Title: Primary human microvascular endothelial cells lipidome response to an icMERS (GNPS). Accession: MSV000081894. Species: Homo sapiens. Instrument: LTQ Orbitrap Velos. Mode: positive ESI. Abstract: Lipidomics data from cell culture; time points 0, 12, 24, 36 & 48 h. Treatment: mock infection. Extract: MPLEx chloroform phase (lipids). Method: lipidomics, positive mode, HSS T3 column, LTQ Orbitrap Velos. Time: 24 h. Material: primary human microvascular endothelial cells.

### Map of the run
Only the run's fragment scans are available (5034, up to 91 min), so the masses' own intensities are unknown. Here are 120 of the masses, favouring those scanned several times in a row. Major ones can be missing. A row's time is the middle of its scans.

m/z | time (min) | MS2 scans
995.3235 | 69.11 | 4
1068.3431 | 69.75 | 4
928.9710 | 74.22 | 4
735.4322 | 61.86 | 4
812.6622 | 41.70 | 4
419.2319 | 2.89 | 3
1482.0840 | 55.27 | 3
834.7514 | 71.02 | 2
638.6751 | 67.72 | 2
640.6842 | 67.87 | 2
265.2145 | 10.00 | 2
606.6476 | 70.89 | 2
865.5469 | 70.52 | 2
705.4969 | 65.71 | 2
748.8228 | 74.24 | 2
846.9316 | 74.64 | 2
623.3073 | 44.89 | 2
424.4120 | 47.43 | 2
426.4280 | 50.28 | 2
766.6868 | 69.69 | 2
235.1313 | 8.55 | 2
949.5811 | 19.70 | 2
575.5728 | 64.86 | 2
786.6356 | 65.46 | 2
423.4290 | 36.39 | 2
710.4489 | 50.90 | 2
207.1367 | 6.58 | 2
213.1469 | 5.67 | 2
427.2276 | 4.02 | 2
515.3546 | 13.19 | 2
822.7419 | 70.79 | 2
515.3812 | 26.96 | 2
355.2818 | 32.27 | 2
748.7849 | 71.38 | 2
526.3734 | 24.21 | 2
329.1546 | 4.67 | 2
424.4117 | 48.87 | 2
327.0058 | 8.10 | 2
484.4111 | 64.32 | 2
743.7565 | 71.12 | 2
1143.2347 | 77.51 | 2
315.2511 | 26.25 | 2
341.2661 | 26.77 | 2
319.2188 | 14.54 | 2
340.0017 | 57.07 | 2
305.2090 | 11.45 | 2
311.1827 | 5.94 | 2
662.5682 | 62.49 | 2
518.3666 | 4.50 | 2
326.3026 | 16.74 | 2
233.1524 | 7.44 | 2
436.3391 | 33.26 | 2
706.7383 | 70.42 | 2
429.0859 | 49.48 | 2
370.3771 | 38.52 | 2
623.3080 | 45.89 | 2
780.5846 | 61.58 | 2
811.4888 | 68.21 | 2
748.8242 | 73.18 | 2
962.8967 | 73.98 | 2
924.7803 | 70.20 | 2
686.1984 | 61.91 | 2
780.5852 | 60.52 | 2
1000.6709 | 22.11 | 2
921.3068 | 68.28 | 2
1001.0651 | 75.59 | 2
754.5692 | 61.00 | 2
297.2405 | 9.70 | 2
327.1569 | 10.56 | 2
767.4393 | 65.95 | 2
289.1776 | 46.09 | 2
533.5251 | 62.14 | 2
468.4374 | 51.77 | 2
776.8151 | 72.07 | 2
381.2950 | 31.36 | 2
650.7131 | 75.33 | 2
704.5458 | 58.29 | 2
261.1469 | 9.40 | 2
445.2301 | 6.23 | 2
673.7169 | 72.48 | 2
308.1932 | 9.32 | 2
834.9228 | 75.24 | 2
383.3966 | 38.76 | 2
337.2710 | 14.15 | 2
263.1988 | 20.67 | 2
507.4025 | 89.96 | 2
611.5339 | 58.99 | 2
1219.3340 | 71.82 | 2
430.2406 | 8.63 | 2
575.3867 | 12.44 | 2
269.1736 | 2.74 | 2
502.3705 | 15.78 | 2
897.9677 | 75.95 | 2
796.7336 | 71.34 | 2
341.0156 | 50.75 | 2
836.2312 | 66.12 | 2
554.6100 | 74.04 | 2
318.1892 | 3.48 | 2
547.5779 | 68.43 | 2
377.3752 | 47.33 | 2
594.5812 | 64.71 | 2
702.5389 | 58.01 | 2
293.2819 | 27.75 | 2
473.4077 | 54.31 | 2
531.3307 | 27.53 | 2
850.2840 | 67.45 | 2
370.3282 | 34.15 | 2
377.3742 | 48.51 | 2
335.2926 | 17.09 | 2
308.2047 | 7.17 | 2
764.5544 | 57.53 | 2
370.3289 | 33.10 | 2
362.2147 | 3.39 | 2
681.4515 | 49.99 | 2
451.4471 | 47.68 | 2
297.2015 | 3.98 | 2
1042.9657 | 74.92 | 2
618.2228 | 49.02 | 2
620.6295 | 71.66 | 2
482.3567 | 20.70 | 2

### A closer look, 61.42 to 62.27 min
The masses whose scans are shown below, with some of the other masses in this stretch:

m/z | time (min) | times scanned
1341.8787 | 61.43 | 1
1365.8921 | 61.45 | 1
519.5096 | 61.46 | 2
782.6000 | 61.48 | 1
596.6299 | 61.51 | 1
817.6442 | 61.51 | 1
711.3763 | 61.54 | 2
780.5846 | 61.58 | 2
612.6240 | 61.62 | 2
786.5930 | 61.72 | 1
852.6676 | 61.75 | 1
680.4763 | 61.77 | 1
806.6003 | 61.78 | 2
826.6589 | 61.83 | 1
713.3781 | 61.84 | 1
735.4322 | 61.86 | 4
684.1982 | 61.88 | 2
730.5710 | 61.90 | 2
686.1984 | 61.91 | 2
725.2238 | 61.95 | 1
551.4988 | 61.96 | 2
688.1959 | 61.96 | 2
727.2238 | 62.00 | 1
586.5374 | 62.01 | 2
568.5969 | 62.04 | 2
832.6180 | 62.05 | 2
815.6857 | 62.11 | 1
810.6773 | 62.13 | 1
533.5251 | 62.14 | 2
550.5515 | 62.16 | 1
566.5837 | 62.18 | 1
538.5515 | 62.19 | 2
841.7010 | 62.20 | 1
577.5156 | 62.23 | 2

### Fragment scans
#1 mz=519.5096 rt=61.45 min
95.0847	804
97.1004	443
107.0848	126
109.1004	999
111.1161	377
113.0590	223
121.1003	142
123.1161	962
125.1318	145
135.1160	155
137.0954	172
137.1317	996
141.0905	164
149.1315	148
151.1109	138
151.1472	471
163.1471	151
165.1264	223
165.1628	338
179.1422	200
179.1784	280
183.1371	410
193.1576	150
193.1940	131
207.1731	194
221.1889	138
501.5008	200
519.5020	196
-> Tentative composition C35H67O2+.
Assigned peaks:
- 95.0847 C7H11+
- 97.1004 C7H13+
- 107.0848 C8H11+
- 109.1004 C8H13+
- 111.1161 C8H15+
- 113.0590 C6H9O2+
- 121.1003 C9H13+
- 123.1161 C9H15+
- 125.1318 C9H17+
- 135.1160 C10H15+
- 137.0954 C9H13O+
- 137.1317 C10H17+
- 141.0905 C8H13O2+
- 149.1315 C11H17+
- 151.1109 C10H15O+
- 151.1472 C11H19+
- 163.1471 C12H19+
- 165.1264 C11H17O+
- 165.1628 C12H21+
- 179.1422 C12H19O+
- 179.1784 C13H23+
- 183.1371 C11H19O2+
- 193.1576 C13H21O+
- 193.1940 C14H25+
- 207.1731 C14H23O+
- 221.1889 C15H25O+
- 501.5008 C35H65O+

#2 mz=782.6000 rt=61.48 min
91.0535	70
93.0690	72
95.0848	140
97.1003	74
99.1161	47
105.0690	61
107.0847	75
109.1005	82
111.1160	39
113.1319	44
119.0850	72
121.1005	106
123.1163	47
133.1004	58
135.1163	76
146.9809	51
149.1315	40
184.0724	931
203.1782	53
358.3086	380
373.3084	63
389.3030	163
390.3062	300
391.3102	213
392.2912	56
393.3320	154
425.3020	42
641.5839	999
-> The ion is C45H85NO7P+. Class: Glycerophospholipids.
Assigned peaks:
- 91.0535 C7H7+
- 93.0690 C7H9+
- 95.0848 C7H11+
- 97.1003 C7H13+
- 99.1161 C7H15+
- 105.0690 C8H9+
- 107.0847 C8H11+
- 109.1005 C8H13+
- 113.1319 C8H17+
- 119.0850 C9H11+
- 121.1005 C9H13+
- 123.1163 C9H15+
- 133.1004 C10H13+
- 135.1163 C10H15+
- 184.0724 C5H15NO4P+
- 203.1782 C15H23+
- 358.3086 C24H40NO+
- 373.3084 C25H41O2+
- 389.3030 C25H41O3+
- 641.5839 C43H77O3+

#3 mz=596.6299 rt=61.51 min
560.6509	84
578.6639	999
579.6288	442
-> Tentative composition C39H82NO2+.

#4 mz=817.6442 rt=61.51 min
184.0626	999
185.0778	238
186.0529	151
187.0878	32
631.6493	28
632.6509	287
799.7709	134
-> Tentative composition C46H91NO8P+. What was isolated is the M+1 isotope of that ion.

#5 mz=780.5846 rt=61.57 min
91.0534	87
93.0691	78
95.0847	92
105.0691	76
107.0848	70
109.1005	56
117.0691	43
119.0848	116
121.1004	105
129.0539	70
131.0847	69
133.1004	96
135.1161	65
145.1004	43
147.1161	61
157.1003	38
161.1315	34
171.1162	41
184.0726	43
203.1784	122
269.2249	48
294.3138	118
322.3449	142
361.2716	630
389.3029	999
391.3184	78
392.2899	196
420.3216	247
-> The ion is C45H83NO7P+.
Assigned peaks:
- 91.0534 C7H7+
- 93.0691 C7H9+
- 95.0847 C7H11+
- 105.0691 C8H9+
- 107.0848 C8H11+
- 109.1005 C8H13+
- 117.0691 C9H9+
- 119.0848 C9H11+
- 121.1004 C9H13+
- 129.0539 C6H9O3+
- 131.0847 C10H11+
- 133.1004 C10H13+
- 135.1161 C10H15+
- 145.1004 C11H13+
- 147.1161 C11H15+
- 171.1162 C13H15+
- 184.0726 C5H15NO4P+
- 203.1784 C15H23+
- 269.2249 C20H29+
- 294.3138 C20H40N+
- 322.3449 C22H44N+
- 361.2716 C23H37O3+
- 389.3029 C25H41O3+
- 391.3184 C25H43O3+
- 392.2899 C20H43NO4P+
- 420.3216 C22H47NO4P+

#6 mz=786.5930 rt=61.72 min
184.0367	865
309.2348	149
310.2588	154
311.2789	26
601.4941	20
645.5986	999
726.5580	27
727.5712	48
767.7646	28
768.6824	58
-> Tentative composition C44H85NO8P+. A better scan would help confirm this.

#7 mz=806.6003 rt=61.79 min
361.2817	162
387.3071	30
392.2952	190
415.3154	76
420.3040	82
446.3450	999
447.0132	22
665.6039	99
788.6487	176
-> The ion is C47H85NO7P+. A better scan would help confirm this.

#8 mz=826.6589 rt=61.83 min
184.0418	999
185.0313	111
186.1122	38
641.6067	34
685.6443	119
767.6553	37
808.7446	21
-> Tentative composition C48H93NO7P+. A better scan would help confirm this.
Assigned peaks:
- 685.6443 C46H85O3+

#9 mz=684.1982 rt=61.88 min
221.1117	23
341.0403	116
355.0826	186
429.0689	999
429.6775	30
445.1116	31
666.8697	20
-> Reads as siloxane background ion. A better scan would help confirm this.

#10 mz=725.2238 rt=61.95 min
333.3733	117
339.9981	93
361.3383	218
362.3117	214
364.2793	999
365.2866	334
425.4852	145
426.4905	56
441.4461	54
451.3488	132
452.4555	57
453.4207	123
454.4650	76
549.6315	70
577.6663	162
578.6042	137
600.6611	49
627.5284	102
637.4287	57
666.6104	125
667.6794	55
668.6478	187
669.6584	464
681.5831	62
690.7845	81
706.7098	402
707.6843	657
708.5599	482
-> Tentative composition C33H41O18+. Much of the strong signal is not assigned to this ion.

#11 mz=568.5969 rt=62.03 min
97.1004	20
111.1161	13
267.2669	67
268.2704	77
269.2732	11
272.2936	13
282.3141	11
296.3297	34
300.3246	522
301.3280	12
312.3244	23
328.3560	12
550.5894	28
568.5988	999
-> Formula candidates: C37H78NO2+ 0.87. If right, neutral C37H77NO2, [M+H]+. Assuming C37H78NO2+: fragments: 550.5894 C37H76NO+, 312.3244 C20H42NO+, 300.3246 C19H42NO+, 296.3297 C20H42N+, 267.2669 C18H35O+.

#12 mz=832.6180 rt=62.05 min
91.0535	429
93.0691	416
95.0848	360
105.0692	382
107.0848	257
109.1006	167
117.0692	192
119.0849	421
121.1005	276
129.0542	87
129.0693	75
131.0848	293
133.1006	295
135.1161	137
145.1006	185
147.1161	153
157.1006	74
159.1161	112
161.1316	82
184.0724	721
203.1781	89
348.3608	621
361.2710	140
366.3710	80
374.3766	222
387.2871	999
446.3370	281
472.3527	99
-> The ion is C49H87NO7P+.
Assigned peaks:
- 91.0535 C7H7+
- 93.0691 C7H9+
- 95.0848 C7H11+
- 105.0692 C8H9+
- 107.0848 C8H11+
- 109.1006 C8H13+
- 117.0692 C9H9+
- 119.0849 C9H11+
- 121.1005 C9H13+
- 129.0542 C6H9O3+
- 129.0693 C10H9+
- 131.0848 C10H11+
- 133.1006 C10H13+
- 135.1161 C10H15+
- 145.1006 C11H13+
- 147.1161 C11H15+
- 157.1006 C12H13+
- 159.1161 C12H15+
- 161.1316 C12H17+
- 184.0724 C5H15NO4P+
- 203.1781 C15H23+
- 348.3608 C24H46N+
- 361.2710 C23H37O3+
- 366.3710 C24H48NO+
- 374.3766 C26H48N+
- 387.2871 C25H39O3+
- 446.3370 C24H49NO4P+
- 472.3527 C26H51NO4P+

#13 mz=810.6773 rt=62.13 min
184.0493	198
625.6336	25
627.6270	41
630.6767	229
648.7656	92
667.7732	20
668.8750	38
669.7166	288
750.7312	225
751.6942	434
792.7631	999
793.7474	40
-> Tentative composition C48H92NO8+. A better scan would help confirm this. Much of the strong signal is not assigned to this ion.

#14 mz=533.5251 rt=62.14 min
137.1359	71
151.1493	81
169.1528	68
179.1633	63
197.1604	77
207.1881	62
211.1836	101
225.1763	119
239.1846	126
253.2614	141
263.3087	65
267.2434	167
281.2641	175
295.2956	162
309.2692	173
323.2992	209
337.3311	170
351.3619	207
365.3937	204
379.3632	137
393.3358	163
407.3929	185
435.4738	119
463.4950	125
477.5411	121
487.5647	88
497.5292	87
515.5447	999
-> Tentative composition C36H69O2+. Much of the strong signal is not assigned to this ion.

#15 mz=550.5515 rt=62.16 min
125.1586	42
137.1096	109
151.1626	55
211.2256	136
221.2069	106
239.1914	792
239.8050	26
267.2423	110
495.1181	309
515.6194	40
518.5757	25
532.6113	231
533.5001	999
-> The ion is C36H72NO2+. A better scan would help confirm this. Much of the strong signal is not assigned to this ion.

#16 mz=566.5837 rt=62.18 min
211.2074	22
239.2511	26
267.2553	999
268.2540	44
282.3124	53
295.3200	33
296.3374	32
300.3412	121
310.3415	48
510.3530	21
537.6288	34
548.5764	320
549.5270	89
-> Tentative composition C37H76NO2+.

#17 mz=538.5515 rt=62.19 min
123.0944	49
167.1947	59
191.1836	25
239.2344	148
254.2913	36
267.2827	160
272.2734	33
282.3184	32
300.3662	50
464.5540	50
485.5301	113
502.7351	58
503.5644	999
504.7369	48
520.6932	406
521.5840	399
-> The ion is C35H72NO2+. A better scan would help confirm this. Much of the strong signal is not assigned to this ion.

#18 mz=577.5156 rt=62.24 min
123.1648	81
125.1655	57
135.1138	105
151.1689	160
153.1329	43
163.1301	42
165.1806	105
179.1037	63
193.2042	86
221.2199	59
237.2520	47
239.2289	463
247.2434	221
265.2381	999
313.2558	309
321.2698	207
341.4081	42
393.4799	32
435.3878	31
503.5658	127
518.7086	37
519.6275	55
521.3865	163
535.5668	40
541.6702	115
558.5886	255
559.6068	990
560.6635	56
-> Tentative composition C37H69O4+.

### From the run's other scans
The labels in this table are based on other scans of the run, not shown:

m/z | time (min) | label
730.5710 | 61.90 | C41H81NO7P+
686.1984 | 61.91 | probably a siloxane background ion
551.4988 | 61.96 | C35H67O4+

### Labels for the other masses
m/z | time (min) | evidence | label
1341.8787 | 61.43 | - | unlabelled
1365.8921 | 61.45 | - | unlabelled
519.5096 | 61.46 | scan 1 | tentatively C35H67O2+
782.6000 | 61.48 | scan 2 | C45H85NO7P+
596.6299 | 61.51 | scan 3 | tentatively C39H82NO2+
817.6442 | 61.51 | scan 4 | perhaps an isotope peak of C46H91NO8P+
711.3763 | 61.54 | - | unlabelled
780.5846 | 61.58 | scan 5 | C45H83NO7P+
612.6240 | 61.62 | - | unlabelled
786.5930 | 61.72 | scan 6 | tentatively C44H85NO8P+
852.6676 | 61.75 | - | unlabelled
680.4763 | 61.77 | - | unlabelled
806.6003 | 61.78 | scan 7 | probably C47H85NO7P+
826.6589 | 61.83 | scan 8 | tentatively C48H93NO7P+
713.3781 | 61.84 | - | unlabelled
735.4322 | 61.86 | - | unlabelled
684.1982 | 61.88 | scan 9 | probably a siloxane background ion
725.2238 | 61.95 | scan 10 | tentatively C33H41O18+ (the spectrum may be mixed)
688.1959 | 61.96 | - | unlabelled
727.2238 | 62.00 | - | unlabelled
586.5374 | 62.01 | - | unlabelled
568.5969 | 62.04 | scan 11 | unlabelled
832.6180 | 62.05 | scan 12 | C49H87NO7P+
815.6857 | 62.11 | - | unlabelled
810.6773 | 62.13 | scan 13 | tentatively C48H92NO8+ (the spectrum may be mixed)
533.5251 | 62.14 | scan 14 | tentatively C36H69O2+ (the spectrum may be mixed)
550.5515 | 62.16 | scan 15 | probably C36H72NO2+ (the spectrum may be mixed)
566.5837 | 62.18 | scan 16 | tentatively C37H76NO2+
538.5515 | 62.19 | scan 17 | probably C35H72NO2+ (the spectrum may be mixed)
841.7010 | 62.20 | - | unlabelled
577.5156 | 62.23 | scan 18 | tentatively C37H69O4+